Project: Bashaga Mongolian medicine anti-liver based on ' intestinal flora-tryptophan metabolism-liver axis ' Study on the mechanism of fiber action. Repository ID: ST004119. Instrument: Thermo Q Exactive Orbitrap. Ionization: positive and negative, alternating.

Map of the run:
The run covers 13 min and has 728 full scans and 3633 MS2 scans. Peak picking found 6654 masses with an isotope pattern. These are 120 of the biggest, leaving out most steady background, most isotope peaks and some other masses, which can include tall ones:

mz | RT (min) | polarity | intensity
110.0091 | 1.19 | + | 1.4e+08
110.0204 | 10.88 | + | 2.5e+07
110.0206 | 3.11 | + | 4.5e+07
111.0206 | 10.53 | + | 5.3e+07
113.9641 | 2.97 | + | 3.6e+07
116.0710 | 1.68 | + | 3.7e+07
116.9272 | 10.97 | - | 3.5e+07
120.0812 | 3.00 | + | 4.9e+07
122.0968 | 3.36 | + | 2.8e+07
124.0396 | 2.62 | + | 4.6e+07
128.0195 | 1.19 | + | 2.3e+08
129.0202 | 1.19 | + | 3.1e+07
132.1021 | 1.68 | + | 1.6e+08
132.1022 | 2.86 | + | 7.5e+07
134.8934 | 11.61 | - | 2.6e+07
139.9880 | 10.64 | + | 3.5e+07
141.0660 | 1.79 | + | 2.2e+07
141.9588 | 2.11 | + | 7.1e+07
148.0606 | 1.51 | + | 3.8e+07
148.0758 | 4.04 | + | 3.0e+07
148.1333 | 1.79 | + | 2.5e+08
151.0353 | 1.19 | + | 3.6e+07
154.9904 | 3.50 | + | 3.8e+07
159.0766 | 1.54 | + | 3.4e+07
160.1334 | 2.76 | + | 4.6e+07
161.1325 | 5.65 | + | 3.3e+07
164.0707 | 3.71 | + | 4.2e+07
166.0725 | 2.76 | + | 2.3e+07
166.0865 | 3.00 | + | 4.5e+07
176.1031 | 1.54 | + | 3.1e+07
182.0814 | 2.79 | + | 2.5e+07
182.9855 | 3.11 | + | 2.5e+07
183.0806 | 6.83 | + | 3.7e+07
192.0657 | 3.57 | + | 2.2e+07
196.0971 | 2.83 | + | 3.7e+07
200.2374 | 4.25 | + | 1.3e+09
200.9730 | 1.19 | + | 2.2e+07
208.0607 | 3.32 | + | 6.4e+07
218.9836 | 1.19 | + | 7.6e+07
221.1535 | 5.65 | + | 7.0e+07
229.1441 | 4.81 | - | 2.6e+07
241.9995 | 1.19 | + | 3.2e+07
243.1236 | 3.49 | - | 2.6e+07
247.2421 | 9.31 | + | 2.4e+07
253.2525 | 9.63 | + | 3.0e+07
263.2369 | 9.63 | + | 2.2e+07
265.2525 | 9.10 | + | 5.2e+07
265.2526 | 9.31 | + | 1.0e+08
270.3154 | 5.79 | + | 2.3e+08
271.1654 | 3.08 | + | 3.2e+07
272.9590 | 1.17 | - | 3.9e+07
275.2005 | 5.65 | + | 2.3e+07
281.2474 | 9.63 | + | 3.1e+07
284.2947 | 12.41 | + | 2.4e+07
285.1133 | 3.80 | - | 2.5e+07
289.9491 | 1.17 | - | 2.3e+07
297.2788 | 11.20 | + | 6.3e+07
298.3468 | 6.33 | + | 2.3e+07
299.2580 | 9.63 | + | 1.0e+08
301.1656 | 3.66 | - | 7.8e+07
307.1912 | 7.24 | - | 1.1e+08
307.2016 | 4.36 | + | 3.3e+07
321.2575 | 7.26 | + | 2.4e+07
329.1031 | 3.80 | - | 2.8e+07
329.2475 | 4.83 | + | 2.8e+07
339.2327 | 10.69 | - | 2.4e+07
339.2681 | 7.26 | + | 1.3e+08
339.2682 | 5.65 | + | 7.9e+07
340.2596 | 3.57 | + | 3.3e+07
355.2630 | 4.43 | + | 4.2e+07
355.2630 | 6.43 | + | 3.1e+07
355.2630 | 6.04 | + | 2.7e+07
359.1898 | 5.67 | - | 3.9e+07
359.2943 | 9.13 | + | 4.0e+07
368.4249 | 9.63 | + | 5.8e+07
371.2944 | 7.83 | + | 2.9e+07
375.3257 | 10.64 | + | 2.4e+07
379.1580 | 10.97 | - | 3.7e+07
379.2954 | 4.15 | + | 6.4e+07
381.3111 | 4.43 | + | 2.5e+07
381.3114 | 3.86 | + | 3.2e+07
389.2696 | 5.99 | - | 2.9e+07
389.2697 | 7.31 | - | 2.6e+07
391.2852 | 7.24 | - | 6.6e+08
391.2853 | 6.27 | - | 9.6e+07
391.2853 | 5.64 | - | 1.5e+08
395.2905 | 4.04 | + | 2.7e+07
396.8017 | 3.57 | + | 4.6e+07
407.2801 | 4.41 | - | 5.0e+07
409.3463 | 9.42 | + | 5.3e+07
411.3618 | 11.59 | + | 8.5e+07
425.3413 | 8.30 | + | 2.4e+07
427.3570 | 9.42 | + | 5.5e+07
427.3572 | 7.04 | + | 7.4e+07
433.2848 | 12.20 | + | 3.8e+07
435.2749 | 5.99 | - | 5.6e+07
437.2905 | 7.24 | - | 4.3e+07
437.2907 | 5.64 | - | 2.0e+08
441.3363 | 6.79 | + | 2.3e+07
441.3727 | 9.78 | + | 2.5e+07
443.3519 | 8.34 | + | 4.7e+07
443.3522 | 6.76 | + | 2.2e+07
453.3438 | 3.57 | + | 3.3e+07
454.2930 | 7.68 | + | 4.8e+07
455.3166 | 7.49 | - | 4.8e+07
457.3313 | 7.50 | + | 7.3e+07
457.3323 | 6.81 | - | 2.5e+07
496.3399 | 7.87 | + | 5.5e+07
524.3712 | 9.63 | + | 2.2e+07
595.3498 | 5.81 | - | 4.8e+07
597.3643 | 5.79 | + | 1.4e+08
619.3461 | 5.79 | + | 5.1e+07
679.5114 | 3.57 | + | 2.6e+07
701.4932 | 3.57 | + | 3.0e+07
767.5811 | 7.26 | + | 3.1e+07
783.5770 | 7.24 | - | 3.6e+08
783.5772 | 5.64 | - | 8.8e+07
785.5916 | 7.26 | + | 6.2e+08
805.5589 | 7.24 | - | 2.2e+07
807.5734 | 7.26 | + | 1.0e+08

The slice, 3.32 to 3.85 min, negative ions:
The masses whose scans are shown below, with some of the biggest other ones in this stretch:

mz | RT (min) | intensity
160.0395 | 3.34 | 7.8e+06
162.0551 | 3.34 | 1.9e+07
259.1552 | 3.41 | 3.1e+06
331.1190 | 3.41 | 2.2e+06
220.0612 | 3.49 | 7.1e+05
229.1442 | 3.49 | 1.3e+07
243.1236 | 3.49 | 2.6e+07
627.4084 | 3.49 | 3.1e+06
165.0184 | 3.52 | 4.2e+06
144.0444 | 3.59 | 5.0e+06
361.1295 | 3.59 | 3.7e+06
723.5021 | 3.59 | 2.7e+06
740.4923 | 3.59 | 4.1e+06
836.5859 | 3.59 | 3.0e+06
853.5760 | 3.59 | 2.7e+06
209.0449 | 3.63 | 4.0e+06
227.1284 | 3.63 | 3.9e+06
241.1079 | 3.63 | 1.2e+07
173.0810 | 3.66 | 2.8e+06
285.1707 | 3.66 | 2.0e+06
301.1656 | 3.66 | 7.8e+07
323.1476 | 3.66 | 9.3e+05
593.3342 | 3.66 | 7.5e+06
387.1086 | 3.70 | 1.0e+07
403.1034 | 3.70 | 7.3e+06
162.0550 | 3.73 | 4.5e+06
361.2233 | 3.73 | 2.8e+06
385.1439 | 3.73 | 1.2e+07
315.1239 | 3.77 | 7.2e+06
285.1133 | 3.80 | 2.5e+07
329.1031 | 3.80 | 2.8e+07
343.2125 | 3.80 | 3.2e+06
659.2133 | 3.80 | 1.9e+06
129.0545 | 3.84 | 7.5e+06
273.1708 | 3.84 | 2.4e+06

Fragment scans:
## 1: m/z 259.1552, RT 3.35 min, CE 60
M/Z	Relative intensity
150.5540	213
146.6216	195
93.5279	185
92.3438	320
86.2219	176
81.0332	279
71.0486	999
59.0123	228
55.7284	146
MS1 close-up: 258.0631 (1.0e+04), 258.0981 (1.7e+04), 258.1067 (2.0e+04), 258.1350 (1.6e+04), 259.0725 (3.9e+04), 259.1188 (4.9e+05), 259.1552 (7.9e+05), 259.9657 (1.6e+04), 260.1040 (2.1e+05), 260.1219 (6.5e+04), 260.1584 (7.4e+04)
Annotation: Tentative composition C13H23O5-. Some main peaks are unassigned, so the spectrum may be mixed.

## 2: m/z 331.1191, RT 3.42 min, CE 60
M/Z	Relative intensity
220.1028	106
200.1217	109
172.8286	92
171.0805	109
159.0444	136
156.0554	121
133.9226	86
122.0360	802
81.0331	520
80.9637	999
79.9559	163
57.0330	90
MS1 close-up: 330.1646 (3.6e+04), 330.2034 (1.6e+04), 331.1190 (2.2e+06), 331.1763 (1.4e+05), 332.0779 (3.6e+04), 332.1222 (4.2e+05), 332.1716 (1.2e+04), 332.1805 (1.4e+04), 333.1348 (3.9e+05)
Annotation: Tentative composition C18H19O6-. Another ion of the same compound would help confirm this.

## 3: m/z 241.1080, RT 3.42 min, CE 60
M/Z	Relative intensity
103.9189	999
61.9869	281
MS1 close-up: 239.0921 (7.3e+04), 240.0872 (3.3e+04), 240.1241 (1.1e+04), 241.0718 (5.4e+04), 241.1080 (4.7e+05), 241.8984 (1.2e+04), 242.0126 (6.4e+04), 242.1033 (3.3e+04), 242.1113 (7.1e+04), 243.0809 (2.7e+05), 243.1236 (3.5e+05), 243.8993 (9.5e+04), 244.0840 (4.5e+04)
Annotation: Reads as inorganic or metal-containing ion. (p = 0.80)

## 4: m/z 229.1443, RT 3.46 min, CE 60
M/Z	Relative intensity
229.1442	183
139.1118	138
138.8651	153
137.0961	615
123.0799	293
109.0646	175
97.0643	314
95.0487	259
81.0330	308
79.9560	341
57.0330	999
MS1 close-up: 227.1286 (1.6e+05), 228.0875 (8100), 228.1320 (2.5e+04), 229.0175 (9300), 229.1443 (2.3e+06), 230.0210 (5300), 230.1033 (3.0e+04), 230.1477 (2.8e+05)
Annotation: Tentative composition C12H21O4-. A better scan would help confirm this. Some main peaks are unassigned, so the spectrum may be mixed.

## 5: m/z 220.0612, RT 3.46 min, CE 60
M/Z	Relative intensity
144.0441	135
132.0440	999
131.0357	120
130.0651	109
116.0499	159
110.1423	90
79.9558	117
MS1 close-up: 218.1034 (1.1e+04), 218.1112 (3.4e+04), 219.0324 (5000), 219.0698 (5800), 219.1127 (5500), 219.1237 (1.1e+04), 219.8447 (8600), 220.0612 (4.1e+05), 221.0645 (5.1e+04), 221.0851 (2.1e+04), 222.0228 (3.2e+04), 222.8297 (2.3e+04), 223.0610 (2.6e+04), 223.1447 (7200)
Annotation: Likely formula C11H11NO4 ([M-H]-, ion C11H10NO4-).

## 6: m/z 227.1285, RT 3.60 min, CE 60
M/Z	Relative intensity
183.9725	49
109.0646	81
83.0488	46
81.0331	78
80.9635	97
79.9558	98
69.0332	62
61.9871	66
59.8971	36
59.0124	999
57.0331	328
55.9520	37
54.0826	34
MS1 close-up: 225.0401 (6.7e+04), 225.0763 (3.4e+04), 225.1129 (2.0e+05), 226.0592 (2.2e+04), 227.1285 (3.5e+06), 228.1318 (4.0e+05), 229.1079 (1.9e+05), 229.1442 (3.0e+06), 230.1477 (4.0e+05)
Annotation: Tentative composition C12H19O4-.

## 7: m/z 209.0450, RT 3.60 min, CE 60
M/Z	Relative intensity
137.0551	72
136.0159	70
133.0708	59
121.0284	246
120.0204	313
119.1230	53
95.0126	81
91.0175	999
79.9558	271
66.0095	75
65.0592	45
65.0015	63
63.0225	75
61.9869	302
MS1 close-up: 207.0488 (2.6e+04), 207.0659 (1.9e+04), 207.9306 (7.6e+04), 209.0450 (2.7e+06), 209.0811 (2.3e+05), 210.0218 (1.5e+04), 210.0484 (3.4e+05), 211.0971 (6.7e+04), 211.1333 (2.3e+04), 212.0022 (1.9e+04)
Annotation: Tentative composition C10H9O5-.

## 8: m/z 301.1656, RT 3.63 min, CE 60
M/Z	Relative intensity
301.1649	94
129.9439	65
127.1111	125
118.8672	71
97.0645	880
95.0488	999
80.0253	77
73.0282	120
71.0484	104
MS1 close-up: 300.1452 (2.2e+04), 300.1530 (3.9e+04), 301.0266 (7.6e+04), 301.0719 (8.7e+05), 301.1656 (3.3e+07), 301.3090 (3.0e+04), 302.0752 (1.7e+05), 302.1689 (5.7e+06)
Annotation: Likely formula C15H26O6 ([M-H]-, ion C15H25O6-).

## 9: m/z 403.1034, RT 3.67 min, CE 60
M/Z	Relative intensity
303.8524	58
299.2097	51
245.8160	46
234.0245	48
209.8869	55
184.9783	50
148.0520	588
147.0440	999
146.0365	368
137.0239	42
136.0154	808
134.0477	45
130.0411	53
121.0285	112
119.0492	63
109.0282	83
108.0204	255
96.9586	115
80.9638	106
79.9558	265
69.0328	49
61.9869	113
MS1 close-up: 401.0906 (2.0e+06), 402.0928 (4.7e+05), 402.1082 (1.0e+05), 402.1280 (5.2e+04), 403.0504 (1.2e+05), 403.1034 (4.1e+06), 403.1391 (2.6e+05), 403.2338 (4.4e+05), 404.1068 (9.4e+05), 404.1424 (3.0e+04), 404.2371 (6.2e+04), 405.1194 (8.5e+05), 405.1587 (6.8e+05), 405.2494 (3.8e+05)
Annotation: Tentative composition C20H19O9-. Another ion of the same compound would help confirm this.

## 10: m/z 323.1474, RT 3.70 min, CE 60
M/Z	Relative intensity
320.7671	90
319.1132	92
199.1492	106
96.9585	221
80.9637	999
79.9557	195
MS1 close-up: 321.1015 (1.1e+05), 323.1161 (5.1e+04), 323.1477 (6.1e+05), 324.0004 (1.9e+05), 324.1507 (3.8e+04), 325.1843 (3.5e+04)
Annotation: Comes out with scan 8, and together they fit one molecule, C15H26O6, as [M-H]- there and [M+Na-2H]- here. So this ion is probably C15H24NaO6-.

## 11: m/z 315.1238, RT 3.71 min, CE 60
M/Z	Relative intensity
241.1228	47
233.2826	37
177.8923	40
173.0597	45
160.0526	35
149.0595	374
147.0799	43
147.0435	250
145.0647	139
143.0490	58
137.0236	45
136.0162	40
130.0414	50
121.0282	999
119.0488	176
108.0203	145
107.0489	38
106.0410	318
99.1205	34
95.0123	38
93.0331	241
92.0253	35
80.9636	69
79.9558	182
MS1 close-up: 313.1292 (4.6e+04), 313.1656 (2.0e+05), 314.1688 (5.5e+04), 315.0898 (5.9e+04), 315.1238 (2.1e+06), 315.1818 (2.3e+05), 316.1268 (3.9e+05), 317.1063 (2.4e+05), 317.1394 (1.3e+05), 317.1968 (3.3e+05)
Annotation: Tentative composition C18H19O5-.

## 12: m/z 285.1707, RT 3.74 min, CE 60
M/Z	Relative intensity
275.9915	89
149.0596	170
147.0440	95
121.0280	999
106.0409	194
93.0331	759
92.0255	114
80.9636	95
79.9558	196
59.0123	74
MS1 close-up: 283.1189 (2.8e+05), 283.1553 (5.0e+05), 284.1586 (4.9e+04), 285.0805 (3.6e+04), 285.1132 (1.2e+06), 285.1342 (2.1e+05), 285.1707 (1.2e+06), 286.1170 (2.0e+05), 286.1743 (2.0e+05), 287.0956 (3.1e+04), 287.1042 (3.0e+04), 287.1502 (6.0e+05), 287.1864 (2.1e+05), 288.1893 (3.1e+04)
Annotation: Tentative composition C15H25O5-. A better scan would help confirm this. Some main peaks are unassigned, so the spectrum may be mixed. The spectrum may be mixed.

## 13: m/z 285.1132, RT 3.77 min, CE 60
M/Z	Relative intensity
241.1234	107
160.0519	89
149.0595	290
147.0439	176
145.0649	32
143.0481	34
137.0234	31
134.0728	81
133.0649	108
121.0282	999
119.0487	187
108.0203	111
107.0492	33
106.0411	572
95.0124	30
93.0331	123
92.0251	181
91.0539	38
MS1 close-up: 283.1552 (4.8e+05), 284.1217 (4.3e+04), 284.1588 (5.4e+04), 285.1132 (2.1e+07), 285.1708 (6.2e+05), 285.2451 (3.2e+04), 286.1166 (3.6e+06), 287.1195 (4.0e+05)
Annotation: Losses from the precursor: CO2 to 241.1234. Tentative composition C17H17O4-.

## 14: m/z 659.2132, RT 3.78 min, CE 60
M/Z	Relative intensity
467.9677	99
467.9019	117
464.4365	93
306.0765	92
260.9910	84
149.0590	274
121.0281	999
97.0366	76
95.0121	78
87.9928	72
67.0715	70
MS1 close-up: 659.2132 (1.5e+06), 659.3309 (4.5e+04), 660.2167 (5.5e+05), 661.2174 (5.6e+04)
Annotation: Tentative composition C36H35O12-.

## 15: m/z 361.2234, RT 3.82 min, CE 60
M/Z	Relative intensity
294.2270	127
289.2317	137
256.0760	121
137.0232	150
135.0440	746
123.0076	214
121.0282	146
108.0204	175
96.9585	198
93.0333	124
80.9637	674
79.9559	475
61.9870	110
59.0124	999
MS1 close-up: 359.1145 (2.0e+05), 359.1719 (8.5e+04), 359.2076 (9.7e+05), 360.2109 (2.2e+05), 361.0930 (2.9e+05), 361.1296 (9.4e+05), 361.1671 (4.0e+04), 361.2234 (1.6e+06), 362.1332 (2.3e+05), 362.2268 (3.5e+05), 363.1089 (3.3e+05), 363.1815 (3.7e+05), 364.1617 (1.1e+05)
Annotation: Tentative composition C18H33O7-. Another ion of the same compound would help confirm this.

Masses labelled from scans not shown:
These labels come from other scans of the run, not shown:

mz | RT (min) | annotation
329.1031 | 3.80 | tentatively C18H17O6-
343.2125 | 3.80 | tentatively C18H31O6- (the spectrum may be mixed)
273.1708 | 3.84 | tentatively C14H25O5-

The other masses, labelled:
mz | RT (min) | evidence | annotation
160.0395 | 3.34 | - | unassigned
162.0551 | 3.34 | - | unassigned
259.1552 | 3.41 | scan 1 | tentatively C13H23O5- (the spectrum may be mixed)
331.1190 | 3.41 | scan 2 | tentatively C18H19O6-
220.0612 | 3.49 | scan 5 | probably C11H11NO4 [M-H]-
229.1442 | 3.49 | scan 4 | tentatively C12H21O4- (the spectrum may be mixed)
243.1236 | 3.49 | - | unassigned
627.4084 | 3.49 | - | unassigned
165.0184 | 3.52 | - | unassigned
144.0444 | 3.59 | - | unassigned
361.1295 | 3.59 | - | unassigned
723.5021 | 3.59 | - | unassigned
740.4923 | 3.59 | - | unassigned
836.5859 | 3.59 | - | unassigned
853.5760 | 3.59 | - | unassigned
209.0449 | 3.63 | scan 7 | tentatively C10H9O5-
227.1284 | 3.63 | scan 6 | tentatively C12H19O4-
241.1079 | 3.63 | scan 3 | probably an inorganic or metal-containing ion
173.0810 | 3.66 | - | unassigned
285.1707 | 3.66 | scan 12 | tentatively C15H25O5- (the spectrum may be mixed)
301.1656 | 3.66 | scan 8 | probably C15H26O6 [M-H]-
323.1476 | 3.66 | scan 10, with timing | probably [M+Na-2H]- of the molecule that gives 301.1656 (C15H26O6)
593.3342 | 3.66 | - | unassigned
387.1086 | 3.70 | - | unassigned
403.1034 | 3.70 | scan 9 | tentatively C20H19O9-
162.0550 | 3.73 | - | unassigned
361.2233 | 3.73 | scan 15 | tentatively C18H33O7-
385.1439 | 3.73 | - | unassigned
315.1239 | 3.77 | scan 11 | tentatively C18H19O5-
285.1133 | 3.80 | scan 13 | tentatively C17H17O4-
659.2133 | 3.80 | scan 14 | tentatively C36H35O12-
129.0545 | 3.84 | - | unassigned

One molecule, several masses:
- At 3.66 min, 2 masses probably come from one molecule, C15H26O6: 301.1656 [M-H]- and 323.1476 [M+Na-2H]-.